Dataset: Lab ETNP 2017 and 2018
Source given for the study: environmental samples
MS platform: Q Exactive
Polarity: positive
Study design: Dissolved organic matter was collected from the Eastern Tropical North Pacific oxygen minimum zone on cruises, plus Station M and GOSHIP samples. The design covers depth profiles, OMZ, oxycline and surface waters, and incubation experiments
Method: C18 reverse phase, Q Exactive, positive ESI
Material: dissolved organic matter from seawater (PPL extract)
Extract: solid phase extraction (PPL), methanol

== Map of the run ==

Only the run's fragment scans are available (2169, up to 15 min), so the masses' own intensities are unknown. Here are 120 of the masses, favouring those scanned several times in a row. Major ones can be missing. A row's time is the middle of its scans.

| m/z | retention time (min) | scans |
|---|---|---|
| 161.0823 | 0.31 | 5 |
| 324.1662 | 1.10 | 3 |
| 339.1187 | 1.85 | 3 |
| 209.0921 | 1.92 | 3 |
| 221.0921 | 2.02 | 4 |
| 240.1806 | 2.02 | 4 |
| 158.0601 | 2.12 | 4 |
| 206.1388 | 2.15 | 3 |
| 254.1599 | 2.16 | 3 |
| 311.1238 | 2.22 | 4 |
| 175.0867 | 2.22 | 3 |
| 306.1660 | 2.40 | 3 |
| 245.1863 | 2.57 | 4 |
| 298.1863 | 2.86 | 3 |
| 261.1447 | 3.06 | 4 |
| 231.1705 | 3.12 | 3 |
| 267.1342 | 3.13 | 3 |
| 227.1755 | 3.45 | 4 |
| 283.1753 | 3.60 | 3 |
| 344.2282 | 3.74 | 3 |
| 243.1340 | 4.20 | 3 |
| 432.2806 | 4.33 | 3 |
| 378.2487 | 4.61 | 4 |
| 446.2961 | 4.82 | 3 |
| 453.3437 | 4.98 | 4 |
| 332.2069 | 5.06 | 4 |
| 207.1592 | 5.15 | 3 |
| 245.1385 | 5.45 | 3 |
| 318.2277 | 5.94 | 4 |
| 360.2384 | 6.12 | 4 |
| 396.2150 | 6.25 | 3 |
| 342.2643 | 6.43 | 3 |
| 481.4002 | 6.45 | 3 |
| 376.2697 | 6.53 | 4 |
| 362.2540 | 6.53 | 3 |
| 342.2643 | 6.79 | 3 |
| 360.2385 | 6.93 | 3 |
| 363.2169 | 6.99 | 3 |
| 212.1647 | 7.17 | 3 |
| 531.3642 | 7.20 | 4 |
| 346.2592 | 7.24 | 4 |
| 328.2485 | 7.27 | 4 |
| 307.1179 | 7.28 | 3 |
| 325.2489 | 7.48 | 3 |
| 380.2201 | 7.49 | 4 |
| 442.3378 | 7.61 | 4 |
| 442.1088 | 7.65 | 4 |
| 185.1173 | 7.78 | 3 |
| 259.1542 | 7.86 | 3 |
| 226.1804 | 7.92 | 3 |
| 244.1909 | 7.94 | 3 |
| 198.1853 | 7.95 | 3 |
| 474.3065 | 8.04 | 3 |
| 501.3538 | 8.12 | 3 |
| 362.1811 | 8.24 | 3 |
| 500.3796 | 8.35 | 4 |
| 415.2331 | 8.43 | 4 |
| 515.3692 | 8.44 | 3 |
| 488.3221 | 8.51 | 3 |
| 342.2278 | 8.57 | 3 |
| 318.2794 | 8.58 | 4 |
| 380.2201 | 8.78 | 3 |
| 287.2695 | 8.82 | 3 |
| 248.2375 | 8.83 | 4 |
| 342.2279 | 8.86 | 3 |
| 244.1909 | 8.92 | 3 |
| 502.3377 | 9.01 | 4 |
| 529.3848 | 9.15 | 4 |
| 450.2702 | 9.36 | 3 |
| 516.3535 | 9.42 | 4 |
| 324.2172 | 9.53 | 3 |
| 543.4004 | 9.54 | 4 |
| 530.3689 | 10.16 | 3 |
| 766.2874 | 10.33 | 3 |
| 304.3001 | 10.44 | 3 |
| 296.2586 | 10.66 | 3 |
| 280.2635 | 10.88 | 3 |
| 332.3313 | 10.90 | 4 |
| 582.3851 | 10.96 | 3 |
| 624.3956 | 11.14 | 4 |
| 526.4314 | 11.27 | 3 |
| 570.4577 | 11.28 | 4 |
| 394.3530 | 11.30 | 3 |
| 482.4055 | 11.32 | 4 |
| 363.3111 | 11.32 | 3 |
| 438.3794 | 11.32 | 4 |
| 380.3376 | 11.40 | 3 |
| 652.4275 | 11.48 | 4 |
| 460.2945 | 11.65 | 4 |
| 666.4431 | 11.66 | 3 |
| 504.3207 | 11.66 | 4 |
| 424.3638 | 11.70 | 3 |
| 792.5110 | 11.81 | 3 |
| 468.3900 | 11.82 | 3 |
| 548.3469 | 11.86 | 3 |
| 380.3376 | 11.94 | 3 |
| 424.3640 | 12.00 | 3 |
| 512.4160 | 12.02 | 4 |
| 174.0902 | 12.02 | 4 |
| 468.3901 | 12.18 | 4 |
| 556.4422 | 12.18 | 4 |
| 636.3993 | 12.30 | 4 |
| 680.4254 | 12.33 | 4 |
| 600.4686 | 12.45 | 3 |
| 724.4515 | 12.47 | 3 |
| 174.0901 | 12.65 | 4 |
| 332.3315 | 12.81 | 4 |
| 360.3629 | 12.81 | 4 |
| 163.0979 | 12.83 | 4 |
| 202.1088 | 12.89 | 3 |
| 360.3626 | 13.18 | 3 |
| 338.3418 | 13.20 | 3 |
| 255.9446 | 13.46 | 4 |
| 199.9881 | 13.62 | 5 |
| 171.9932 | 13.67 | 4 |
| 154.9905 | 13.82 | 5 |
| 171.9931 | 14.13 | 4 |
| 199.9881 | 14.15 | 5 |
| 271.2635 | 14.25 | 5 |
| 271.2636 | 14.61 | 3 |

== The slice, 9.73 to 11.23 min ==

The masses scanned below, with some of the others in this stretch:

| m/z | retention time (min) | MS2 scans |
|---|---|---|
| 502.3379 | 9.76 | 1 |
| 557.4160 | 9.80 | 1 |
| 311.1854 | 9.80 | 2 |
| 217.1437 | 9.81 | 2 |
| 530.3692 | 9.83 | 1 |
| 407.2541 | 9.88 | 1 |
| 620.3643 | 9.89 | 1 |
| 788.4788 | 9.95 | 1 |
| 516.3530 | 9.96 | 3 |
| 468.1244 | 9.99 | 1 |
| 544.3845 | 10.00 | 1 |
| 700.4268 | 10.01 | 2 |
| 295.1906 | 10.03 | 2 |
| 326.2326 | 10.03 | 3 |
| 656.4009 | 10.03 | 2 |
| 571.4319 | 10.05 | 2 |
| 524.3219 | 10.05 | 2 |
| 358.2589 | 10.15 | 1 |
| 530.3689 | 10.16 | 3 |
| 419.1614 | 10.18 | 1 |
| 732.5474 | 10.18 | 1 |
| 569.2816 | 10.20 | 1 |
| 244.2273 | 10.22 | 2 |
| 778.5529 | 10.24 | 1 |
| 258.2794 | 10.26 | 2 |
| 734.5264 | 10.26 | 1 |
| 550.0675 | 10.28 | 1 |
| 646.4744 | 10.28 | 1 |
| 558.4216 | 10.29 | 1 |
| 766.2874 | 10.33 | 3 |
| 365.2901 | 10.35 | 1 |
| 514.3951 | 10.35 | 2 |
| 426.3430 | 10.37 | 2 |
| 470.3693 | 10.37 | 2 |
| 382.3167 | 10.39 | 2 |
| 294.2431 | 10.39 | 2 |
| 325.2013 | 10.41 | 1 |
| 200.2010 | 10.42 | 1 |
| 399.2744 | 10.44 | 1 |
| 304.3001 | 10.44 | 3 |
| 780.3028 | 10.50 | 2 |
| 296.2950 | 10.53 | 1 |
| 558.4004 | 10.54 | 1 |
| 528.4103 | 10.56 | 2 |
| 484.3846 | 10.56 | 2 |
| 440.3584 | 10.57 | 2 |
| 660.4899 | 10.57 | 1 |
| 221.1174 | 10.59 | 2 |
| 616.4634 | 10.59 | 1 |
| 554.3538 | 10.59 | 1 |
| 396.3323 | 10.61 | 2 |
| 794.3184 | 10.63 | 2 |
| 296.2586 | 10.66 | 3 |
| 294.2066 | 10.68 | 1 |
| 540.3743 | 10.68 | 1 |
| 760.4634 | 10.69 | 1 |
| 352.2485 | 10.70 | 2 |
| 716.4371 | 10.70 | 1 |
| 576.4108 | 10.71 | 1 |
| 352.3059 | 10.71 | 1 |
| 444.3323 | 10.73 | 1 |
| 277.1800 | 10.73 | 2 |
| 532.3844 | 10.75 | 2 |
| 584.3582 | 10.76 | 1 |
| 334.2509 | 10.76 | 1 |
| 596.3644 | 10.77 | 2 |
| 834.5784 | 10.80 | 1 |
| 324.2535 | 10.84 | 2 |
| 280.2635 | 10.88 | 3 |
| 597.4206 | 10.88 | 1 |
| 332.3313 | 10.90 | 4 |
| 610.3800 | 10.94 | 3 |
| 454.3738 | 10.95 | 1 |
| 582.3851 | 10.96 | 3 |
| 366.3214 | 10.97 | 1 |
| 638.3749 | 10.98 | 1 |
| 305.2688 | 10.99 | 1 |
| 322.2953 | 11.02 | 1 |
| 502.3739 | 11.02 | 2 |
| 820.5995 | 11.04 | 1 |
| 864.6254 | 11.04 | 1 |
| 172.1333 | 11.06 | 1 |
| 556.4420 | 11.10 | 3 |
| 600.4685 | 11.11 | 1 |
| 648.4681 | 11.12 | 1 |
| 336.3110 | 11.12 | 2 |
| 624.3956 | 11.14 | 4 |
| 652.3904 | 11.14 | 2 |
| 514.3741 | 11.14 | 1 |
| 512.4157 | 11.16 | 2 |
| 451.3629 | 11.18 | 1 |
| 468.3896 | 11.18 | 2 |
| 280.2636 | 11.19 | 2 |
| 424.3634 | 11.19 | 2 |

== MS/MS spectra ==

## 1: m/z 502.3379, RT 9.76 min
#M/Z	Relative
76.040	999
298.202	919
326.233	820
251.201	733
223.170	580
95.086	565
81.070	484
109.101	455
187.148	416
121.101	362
Ion C26H48NO8+, likely [M+H]+ of C26H47NO8; structure open. Class: Carboxylic acids and derivatives.
Assigned peaks:
  76.040: C2H6NO2+
  81.070: C6H9+
  95.086: C7H11+
  109.101: C8H13+
  121.101: C9H13+
  187.148: C14H19+
  223.170: C14H23O2+
  251.201: C16H27O2+
  298.202: C16H28NO4+
  326.233: C18H32NO4+

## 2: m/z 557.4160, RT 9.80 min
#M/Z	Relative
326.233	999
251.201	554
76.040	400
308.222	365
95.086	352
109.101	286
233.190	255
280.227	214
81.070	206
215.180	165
Formula candidates: C30H57N2O7+, score 0.76. Assuming C30H57N2O7+: assigned ions: 326.233 C18H32NO4+, 308.222 C18H30NO3+, 280.227 C17H30NO2+, 251.201 C16H27O2+, 233.190 C16H25O+, 215.180 C16H23+, 109.101 C8H13+, 95.086 C7H11+, 81.070 C6H9+, 76.040 C2H6NO2+.

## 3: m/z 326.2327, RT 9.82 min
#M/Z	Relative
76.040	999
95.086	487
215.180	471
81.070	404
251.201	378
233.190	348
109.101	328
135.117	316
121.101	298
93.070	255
Ion formula C18H32NO4+; adduct and structure open.
Assigned peaks:
  76.040: C2H6NO2+
  81.070: C6H9+
  93.070: C7H9+
  95.086: C7H11+
  109.101: C8H13+
  121.101: C9H13+
  135.117: C10H15+
  215.180: C16H23+
  233.190: C16H25O+ (loss of C2H7NO3)
  251.201: C16H27O2+ (loss of C2H5NO2)

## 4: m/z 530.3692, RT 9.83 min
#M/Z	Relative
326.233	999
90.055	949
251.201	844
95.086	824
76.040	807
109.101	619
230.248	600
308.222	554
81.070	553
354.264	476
Ion C28H52NO8+, likely [M+H]+ of C28H51NO8; structure open.
Assigned peaks:
  76.040: C2H6NO2+
  81.070: C6H9+
  90.055: C3H8NO2+
  95.086: C7H11+
  109.101: C8H13+
  230.248: C14H32NO+
  251.201: C16H27O2+
  308.222: C18H30NO3+
  326.233: C18H32NO4+
  354.264: C20H36NO4+

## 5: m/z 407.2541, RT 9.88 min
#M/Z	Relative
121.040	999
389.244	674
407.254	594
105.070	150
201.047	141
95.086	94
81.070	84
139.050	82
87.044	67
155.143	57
Formula only (level 4): C22H34N2O5, [M+H]+.
Assigned peaks:
  81.070: C6H9+
  87.044: C4H7O2+
  95.086: C7H11+
  105.070: C8H9+
  121.040: C6H5N2O+
  139.050: C6H7N2O2+
  155.143: C10H19O+
  389.244: C22H33N2O4+ (loss of H2O)
  407.254: precursor

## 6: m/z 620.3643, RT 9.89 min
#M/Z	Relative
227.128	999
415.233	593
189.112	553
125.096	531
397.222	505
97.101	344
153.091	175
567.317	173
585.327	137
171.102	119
Ion formula probably C30H54NO12+.
Assigned peaks:
  97.101: C7H13+
  125.096: C8H13O+
  153.091: C9H13O2+
  171.102: C9H15O3+
  189.112: C9H17O4+
  227.128: C12H19O4+
  397.222: C21H33O7+
  415.233: C21H35O8+
  567.317: C30H47O10+ (loss of 2 H2O + NH3)
  585.327: C30H49O11+ (loss of H2O + NH3)

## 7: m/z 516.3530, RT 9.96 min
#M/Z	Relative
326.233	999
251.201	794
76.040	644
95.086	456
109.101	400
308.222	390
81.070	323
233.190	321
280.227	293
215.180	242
Ion C27H50NO8+, likely [M+H]+ of C27H49NO8; structure open.
Assigned peaks:
  76.040: C2H6NO2+
  81.070: C6H9+
  95.086: C7H11+
  109.101: C8H13+
  215.180: C16H23+
  233.190: C16H25O+
  251.201: C16H27O2+
  280.227: C17H30NO2+
  308.222: C18H30NO3+
  326.233: C18H32NO4+

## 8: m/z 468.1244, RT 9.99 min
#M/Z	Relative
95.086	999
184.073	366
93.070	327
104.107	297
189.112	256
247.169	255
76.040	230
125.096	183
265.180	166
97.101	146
Small ions: 125.096 C8H13O+, 104.107 C5H14NO+, 97.101 C7H13+, 95.086 C7H11+, 93.070 C7H9+, 76.040 C2H6NO2+. Commonly read as 104.107 (choline), though other structures fit. Formula candidates: C15H28NNaO12P+, score 0.15.

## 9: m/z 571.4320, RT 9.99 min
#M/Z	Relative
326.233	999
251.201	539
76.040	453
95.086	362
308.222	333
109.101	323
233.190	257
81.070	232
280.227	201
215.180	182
Ion C31H59N2O7+, likely [M+NH4]+ of C31H55NO7; structure open.
Assigned peaks:
  76.040: C2H6NO2+
  81.070: C6H9+
  95.086: C7H11+
  109.101: C8H13+
  215.180: C16H23+
  233.190: C16H25O+
  251.201: C16H27O2+
  280.227: C17H30NO2+
  308.222: C18H30NO3+
  326.233: C18H32NO4+

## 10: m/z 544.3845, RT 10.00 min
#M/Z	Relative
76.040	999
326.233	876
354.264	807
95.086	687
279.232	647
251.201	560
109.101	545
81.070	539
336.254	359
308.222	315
Ion formula probably C29H54NO8+.
Assigned peaks:
  76.040: C2H6NO2+
  81.070: C6H9+
  95.086: C7H11+
  109.101: C8H13+
  251.201: C16H27O2+
  279.232: C18H31O2+
  308.222: C18H30NO3+
  326.233: C18H32NO4+
  336.254: C20H34NO3+
  354.264: C20H36NO4+

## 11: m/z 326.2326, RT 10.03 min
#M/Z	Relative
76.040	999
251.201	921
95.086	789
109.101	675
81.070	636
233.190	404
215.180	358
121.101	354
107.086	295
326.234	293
Ion formula C18H32NO4+; adduct and structure open. Class: Carboxylic acids and derivatives.
Assigned peaks:
  76.040: C2H6NO2+
  81.070: C6H9+
  95.086: C7H11+
  107.086: C8H11+
  109.101: C8H13+
  121.101: C9H13+
  215.180: C16H23+
  233.190: C16H25O+ (loss of C2H7NO3)
  251.201: C16H27O2+ (loss of C2H5NO2)
  326.234: precursor

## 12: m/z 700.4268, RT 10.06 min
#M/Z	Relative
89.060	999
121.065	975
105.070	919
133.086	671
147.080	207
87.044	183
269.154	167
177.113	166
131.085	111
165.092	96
Ion C36H62NO12+, likely [M+NH4]+ of C36H58O12; structure open.
Assigned peaks:
  87.044: C4H7O2+
  89.060: C4H9O2+
  105.070: C8H9+
  121.065: C8H9O+
  131.085: C10H11+
  133.086: C6H13O3+
  147.080: C10H11O+
  165.092: C10H13O2+
  177.113: C8H17O4+
  269.154: C18H21O2+

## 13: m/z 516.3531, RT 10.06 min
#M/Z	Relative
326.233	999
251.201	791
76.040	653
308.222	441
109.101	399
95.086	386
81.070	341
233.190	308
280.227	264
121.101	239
Ion C27H50NO8+, likely [M+H]+ of C27H49NO8; structure open. Class: Carboxylic acids and derivatives.
Assigned peaks:
  76.040: C2H6NO2+
  81.070: C6H9+
  95.086: C7H11+
  109.101: C8H13+
  121.101: C9H13+
  233.190: C16H25O+
  251.201: C16H27O2+
  280.227: C17H30NO2+
  308.222: C18H30NO3+
  326.233: C18H32NO4+

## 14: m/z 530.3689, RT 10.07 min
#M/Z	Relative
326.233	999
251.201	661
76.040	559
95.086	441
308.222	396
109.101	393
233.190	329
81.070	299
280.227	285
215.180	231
Ion C28H52NO8+, likely [M+H]+ of C28H51NO8; structure open.
Assigned peaks:
  76.040: C2H6NO2+
  81.070: C6H9+
  95.086: C7H11+
  109.101: C8H13+
  215.180: C16H23+
  233.190: C16H25O+
  251.201: C16H27O2+
  280.227: C17H30NO2+
  308.222: C18H30NO3+
  326.233: C18H32NO4+

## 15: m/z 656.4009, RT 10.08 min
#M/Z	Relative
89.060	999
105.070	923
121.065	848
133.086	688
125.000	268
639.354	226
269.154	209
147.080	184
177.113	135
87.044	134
Ion C34H58NO11+, likely [M+NH4]+ of C34H54O11; structure open.
Assigned peaks:
  87.044: C4H7O2+
  89.060: C4H9O2+
  105.070: C8H9+
  121.065: C8H9O+
  133.086: C6H13O3+
  147.080: C10H11O+
  177.113: C8H17O4+
  269.154: C18H21O2+
Chance of each structure for C34H54O11 [M+NH4]+:
  CC(c1ccccc1)c1ccc(OCCOCCOCCOCCOCCOCCOCCOCCOCCOCCO)cc1 (in silico) 0.08
  CC(c1ccccc1)c1ccccc1OCCOCCOCCOCCOCCOCCOCCOCCOCCOCCO (in silico) 0.03
  other 0.89

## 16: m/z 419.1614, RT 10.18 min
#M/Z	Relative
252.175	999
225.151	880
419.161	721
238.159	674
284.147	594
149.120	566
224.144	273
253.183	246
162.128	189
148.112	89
Small ions: 162.128 C11H16N+, 148.112 C10H14N+. Formula candidates: C22H25F2N2O2S+, score 0.46; C22H28FN2OS2+, score 0.41; C19H28N2NaO5S+, score 0.10.

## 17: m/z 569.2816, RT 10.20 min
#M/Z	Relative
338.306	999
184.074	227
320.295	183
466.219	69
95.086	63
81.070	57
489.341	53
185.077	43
Small ions: 95.086 C7H11+, 81.070 C6H9+. Formula candidates: C26H41N4O10+, score 0.45.

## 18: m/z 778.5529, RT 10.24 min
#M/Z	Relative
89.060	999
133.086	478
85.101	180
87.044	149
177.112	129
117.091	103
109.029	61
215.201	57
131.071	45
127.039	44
[M+NH4]+ of C37H76O15; a weak lead is CCCCCCCCCOCCOCCOCCOCCOCCOCCOCCOCCOCCOCCOCCOCCOCCOCCO or something close to it.
Assigned peaks:
  85.101: C6H13+
  87.044: C4H7O2+
  89.060: C4H9O2+
  109.029: C6H5O2+
  117.091: C6H13O2+
  127.039: C6H7O3+
  131.071: C6H11O3+
  133.086: C6H13O3+
  177.112: C8H17O4+
  215.201: C13H27O2+
Chance of each structure for C37H76O15 [M+NH4]+:
  CCCCCCCCCOCCOCCOCCOCCOCCOCCOCCOCCOCCOCCOCCOCCOCCOCCO 0.38
  other 0.62

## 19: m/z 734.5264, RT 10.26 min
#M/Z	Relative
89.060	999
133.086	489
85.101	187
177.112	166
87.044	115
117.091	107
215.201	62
[M+NH4]+ of C35H72O14; a weak lead is CCCCCCCCCOCCOCCOCCOCCOCCOCCOCCOCCOCCOCCOCCOCCOCCO or something close to it.
Assigned peaks:
  85.101: C6H13+
  87.044: C4H7O2+
  89.060: C4H9O2+
  117.091: C6H13O2+
  133.086: C6H13O3+
  177.112: C8H17O4+
  215.201: C13H27O2+
Chance of each structure for C35H72O14 [M+NH4]+:
  CCCCCCCCCOCCOCCOCCOCCOCCOCCOCCOCCOCCOCCOCCOCCOCCO 0.40
  other 0.60

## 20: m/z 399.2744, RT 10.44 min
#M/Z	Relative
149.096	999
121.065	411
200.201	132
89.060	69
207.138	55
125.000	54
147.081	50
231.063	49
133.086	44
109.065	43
Small ions: 149.096 C10H13O+, 121.065 C8H9O+, 89.060 C4H9O2+. Formula candidates: C22H39O6+, score 0.39.

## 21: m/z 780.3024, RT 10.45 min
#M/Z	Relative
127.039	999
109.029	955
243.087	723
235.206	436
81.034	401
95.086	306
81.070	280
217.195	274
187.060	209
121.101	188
Small ions: 127.039 C6H7O3+, 121.101 C9H13+, 109.029 C6H5O2+, 95.086 C7H11+, 81.070 C6H9+, 81.034 C5H5O+.

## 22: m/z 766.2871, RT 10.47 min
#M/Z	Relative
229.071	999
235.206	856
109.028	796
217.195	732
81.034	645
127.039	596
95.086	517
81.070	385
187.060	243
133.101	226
Small ions: 133.101 C10H13+, 127.039 C6H7O3+, 109.028 C6H5O2+, 95.086 C7H11+, 81.070 C6H9+, 81.034 C5H5O+.

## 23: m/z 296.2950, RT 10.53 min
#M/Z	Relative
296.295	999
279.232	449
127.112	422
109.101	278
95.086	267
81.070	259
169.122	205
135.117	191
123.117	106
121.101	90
Small ions: 127.112 C8H15O+, 123.117 C9H15+, 109.101 C8H13+, 95.086 C7H11+, 81.070 C6H9+.

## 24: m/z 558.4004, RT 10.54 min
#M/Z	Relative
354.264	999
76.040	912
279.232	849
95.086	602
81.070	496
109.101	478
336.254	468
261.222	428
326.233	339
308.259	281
Ion formula probably C30H56NO8+.
Assigned peaks:
  76.040: C2H6NO2+
  81.070: C6H9+
  95.086: C7H11+
  109.101: C8H13+
  261.222: C18H29O+
  279.232: C18H31O2+
  308.259: C19H34NO2+
  326.233: C18H32NO4+
  336.254: C20H34NO3+
  354.264: C20H36NO4+

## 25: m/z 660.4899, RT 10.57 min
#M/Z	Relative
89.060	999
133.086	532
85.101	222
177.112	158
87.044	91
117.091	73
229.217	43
[M+NH4]+ of C32H66O12; a weak lead is CCCCCCCCCCOCCOCCOCCOCCOCCOCCOCCOCCOCCOCCOCCO or something close to it.
Assigned peaks:
  85.101: C6H13+
  87.044: C4H7O2+
  89.060: C4H9O2+
  117.091: C6H13O2+
  133.086: C6H13O3+
  177.112: C8H17O4+
  229.217: C14H29O2+

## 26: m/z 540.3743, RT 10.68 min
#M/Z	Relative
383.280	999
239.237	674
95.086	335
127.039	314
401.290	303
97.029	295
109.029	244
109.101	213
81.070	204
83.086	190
Ion C26H54NO10+, likely [M+NH4]+ of C26H50O10; structure open.
Assigned peaks:
  81.070: C6H9+
  83.086: C6H11+
  95.086: C7H11+
  97.029: C5H5O2+
  109.029: C6H5O2+
  109.101: C8H13+
  127.039: C6H7O3+
  239.237: C16H31O+

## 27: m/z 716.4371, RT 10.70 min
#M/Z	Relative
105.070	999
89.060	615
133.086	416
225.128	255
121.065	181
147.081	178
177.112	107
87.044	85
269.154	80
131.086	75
Ion formula probably C40H62NO10+.
Assigned peaks:
  87.044: C4H7O2+
  105.070: C8H9+
  121.065: C8H9O+
  131.086: C10H11+
  147.081: C10H11O+
  225.128: C16H17O+
  269.154: C18H21O2+

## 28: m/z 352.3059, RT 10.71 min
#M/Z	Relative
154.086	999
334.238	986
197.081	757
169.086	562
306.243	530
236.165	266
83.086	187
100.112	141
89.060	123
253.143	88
Ion formula C18H42NO5+; adduct and structure open. A better scan would help confirm this.

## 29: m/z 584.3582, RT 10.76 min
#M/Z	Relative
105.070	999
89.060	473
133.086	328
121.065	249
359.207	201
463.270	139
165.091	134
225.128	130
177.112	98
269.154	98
Formula candidates: C34H50NO7+, score 0.88. Assuming C34H50NO7+: fragment formulas: 463.270 C26H39O7+, 359.207 C18H31O7+, 269.154 C18H21O2+, 225.128 C16H17O+, 165.091 C10H13O2+, 121.065 C8H9O+, 105.070 C8H9+.

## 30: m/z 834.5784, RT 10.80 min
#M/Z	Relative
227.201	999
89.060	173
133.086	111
Likely CCCCCCCCCCCC(=O)OCCOCCOCCOCCOCCOCCOCCOCCOCCOCCOCCOCCOCCOCCO or a close isomer (C40H80O16, [M+NH4]+). Class: Fatty Acyls.
Assigned peaks:
  89.060: C4H9O2+
  133.086: C6H13O3+
  227.201: C14H27O2+

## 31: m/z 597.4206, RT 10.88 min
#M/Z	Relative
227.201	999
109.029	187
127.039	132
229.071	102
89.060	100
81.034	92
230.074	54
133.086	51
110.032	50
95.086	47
Ion formula probably C30H61O11+. This ion alone may not settle the call.
Assigned peaks:
  81.034: C5H5O+
  89.060: C4H9O2+
  95.086: C7H11+
  109.029: C6H5O2+
  127.039: C6H7O3+
  133.086: C6H13O3+
  227.201: C14H27O2+
  229.071: C10H13O6+

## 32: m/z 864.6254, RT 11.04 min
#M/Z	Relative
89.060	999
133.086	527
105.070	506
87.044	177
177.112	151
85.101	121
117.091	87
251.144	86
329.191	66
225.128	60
Ion C42H90NO16+, likely [M+NH4]+ of C42H86O16; structure open.
Assigned peaks:
  85.101: C6H13+
  87.044: C4H7O2+
  89.060: C4H9O2+
  105.070: C8H9+
  117.091: C6H13O2+
  133.086: C6H13O3+
  177.112: C8H17O4+
  225.128: C16H17O+
  251.144: C18H19O+
  329.191: C24H25O+

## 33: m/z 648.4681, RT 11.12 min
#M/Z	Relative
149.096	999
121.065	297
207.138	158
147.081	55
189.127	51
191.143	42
Ion C34H66NO10+, likely [M+NH4]+ of C34H62O10; structure open. A better scan would help confirm this.
Assigned peaks:
  121.065: C8H9O+
  147.081: C10H11O+
  149.096: C10H13O+
  189.127: C13H17O+
  191.143: C13H19O+
  207.138: C13H19O2+

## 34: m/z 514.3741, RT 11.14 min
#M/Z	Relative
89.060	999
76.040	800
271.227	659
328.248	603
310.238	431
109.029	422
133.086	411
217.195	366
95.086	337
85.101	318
Ion C28H52NO7+, likely [M+H]+ of C28H51NO7; structure open.
Assigned peaks:
  76.040: C2H6NO2+
  85.101: C6H13+
  95.086: C7H11+
  109.029: C6H5O2+
  217.195: C16H25+
  271.227: C16H31O3+
  310.238: C18H32NO3+
  328.248: C18H34NO4+

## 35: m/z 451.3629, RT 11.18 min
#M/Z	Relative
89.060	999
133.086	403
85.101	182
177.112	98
Ion formula C24H51O7+; adduct and structure open. Class: Organooxygen compounds.
Assigned peaks:
  85.101: C6H13+

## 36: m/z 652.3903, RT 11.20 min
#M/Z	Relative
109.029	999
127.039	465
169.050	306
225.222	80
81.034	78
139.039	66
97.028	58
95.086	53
Ion C31H58NO13+, likely [M+NH4]+ of C31H54O13; structure open.
Assigned peaks:
  81.034: C5H5O+
  95.086: C7H11+
  97.028: C5H5O2+
  109.029: C6H5O2+
  127.039: C6H7O3+
  139.039: C7H7O3+
  169.050: C8H9O4+
  225.222: C15H29O+
Chance of each structure for C31H54O13 [M+NH4]+:
  CCCCCCCCCCCCCCC(=O)OC1C(OC(C)=O)C(COC(C)=O)OC(OCC(O)C(O)CO)C1OC(C)=O 0.09
  CCCCCCCCCCCCCC(=O)OC1C(OC(C)=O)C(COC(C)=O)OC(OCC(O)C(O)CO)C1OC(=O)CC (in silico) 0.04
  other 0.87

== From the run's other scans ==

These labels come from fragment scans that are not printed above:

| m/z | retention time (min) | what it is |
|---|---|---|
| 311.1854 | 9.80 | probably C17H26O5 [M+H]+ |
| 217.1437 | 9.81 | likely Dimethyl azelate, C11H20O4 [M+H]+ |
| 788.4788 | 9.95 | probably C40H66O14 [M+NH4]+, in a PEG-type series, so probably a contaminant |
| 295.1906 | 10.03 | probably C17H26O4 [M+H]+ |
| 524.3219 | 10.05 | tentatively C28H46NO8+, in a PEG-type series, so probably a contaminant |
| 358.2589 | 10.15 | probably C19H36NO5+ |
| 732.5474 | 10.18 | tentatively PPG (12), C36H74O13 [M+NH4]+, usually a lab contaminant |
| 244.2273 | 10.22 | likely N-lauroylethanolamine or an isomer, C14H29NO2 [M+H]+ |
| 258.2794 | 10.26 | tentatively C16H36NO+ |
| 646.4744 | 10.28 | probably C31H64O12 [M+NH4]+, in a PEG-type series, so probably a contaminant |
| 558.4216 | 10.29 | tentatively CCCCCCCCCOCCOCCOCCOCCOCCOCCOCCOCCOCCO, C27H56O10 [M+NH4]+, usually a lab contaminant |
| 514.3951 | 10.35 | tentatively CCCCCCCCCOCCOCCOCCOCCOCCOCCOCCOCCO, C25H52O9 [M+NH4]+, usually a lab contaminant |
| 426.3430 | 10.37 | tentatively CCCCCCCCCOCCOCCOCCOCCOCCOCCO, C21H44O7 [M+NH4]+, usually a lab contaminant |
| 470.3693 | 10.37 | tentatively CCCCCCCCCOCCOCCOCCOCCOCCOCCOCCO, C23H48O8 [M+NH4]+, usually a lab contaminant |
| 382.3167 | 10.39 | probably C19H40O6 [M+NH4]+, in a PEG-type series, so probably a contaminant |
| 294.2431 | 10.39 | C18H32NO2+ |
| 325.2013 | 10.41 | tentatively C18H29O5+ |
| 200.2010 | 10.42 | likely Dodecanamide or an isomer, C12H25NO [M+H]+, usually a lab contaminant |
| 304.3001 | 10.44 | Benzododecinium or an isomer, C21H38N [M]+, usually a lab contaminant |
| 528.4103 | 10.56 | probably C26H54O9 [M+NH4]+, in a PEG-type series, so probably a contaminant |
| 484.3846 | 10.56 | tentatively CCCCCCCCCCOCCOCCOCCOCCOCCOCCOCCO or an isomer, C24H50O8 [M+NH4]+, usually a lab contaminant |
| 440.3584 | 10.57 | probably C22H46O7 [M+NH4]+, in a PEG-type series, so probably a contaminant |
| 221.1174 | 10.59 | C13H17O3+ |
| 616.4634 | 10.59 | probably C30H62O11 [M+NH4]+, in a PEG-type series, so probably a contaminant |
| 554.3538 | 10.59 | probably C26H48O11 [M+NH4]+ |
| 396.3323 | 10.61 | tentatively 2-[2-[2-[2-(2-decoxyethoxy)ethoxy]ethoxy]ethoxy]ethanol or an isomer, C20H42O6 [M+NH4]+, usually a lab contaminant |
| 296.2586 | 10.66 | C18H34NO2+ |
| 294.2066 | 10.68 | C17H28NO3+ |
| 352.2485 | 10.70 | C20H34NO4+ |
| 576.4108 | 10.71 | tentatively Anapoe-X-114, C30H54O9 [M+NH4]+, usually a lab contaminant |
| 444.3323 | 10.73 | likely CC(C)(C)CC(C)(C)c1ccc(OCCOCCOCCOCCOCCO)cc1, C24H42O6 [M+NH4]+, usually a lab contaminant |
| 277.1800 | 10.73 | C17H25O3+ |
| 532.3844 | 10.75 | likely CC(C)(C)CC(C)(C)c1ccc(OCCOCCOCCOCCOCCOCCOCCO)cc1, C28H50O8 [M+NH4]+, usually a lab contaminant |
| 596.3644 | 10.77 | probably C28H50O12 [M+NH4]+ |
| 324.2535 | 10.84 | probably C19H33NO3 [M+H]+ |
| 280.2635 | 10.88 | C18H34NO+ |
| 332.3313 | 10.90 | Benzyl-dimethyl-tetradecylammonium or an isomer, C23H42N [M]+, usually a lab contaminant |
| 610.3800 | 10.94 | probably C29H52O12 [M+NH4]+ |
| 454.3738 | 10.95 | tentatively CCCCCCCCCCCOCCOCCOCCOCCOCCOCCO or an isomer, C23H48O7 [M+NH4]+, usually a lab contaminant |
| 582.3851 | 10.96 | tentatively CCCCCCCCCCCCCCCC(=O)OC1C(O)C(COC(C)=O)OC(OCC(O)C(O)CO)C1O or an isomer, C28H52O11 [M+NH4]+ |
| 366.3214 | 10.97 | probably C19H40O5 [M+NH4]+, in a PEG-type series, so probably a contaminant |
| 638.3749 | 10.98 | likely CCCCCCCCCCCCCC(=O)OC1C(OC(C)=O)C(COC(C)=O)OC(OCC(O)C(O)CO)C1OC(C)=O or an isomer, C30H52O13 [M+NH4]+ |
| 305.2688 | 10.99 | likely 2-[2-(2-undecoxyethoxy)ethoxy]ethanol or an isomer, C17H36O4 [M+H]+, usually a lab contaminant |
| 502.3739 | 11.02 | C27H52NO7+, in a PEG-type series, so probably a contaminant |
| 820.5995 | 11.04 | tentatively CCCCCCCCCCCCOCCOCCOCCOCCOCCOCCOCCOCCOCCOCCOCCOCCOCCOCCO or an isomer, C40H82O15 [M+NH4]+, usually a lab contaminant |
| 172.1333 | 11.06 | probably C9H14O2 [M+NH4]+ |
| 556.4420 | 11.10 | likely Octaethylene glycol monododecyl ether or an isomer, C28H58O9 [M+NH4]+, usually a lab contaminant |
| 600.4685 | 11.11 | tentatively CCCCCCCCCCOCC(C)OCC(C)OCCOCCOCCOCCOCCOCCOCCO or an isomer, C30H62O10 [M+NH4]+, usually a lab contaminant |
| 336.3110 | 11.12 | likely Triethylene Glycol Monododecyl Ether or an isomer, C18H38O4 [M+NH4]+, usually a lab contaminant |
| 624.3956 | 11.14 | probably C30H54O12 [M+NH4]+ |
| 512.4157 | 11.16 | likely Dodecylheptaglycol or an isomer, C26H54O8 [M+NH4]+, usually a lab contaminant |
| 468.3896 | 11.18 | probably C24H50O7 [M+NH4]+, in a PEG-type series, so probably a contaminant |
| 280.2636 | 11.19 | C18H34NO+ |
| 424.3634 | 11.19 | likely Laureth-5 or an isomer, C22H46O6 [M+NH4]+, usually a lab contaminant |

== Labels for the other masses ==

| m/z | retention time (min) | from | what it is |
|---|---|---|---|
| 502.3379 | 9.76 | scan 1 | probably C26H47NO8 [M+H]+ |
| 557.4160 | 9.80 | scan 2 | not assigned |
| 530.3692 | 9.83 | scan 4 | probably C28H51NO8 [M+H]+ |
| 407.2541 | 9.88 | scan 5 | probably C22H34N2O5 [M+H]+ |
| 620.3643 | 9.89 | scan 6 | tentatively C30H54NO12+ |
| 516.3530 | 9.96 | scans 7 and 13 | probably C27H49NO8 [M+H]+ |
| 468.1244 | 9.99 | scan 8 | not assigned |
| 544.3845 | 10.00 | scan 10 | tentatively C29H54NO8+ |
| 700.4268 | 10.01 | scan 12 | probably C36H58O12 [M+NH4]+, in a PEG-type series, so probably a contaminant |
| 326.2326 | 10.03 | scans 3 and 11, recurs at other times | C18H32NO4+ (perhaps background, or a peak's tail) |
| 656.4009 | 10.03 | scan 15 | probably C34H54O11 [M+NH4]+, in a PEG-type series, so probably a contaminant |
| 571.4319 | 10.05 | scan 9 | probably C31H55NO7 [M+NH4]+ |
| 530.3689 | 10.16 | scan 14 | probably C28H51NO8 [M+H]+ |
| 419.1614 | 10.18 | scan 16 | not assigned |
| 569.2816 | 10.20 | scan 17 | not assigned |
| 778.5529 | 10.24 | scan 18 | tentatively CCCCCCCCCOCCOCCOCCOCCOCCOCCOCCOCCOCCOCCOCCOCCOCCOCCO or an isomer, C37H76O15 [M+NH4]+, usually a lab contaminant |
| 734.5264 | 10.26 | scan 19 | tentatively CCCCCCCCCOCCOCCOCCOCCOCCOCCOCCOCCOCCOCCOCCOCCOCCO or an isomer, C35H72O14 [M+NH4]+, usually a lab contaminant |
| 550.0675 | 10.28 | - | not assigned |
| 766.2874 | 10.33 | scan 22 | not assigned |
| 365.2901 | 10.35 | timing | probably [M+H]+ of the molecule that gives 382.3167 (C19H40O6), in a PEG-type series, so probably a contaminant |
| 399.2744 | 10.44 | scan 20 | not assigned |
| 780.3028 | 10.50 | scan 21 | not assigned |
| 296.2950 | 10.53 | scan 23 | not assigned |
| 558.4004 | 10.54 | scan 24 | tentatively C30H56NO8+ |
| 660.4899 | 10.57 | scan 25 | tentatively CCCCCCCCCCOCCOCCOCCOCCOCCOCCOCCOCCOCCOCCOCCO or an isomer, C32H66O12 [M+NH4]+, usually a lab contaminant |
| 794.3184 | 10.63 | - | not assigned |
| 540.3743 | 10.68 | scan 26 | probably C26H50O10 [M+NH4]+ |
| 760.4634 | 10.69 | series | likely an ethoxylated polymer, one of a series with steps of C2H4O |
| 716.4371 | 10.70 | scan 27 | tentatively C40H62NO10+, in a PEG-type series, so probably a contaminant |
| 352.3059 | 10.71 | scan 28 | probably C18H42NO5+, in a PEG-type series, so probably a contaminant |
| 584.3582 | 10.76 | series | likely an ethoxylated polymer, one of a series with steps of C2H4O |
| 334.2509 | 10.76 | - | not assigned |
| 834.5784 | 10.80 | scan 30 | likely CCCCCCCCCCCC(=O)OCCOCCOCCOCCOCCOCCOCCOCCOCCOCCOCCOCCOCCOCCO or an isomer, C40H80O16 [M+NH4]+, usually a lab contaminant |
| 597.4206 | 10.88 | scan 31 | tentatively C30H61O11+ |
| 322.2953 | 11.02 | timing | probably [M+NH4]+ of the molecule that gives 305.2688 (likely 2-[2-(2-undecoxyethoxy)ethoxy]ethanol or an isomer), usually a lab contaminant |
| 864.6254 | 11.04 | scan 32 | probably C42H86O16 [M+NH4]+, in a PEG-type series, so probably a contaminant |
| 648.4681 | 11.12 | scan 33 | probably C34H62O10 [M+NH4]+ |
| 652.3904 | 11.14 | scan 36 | probably C31H54O13 [M+NH4]+ |
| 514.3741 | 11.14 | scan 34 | probably C28H51NO7 [M+H]+ |
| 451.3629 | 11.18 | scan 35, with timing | probably [M+H]+ of the molecule that gives 468.3896 (C24H50O7), in a PEG-type series, so probably a contaminant |

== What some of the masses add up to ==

- At 10.39 min, 2 masses probably come from one molecule, C19H40O6, in a PEG-type series, so probably a contaminant: 382.3167 [M+NH4]+ and 365.2901 [M+H]+.
- At 10.99 min, 2 masses probably come from one molecule, likely 2-[2-(2-undecoxyethoxy)ethoxy]ethanol or an isomer (C17H36O4), usually a lab contaminant: 305.2688 [M+H]+ and 322.2953 [M+NH4]+.
- At 11.18 min, 2 masses probably come from one molecule, C24H50O7, in a PEG-type series, so probably a contaminant: 468.3896 [M+NH4]+ and 451.3629 [M+H]+.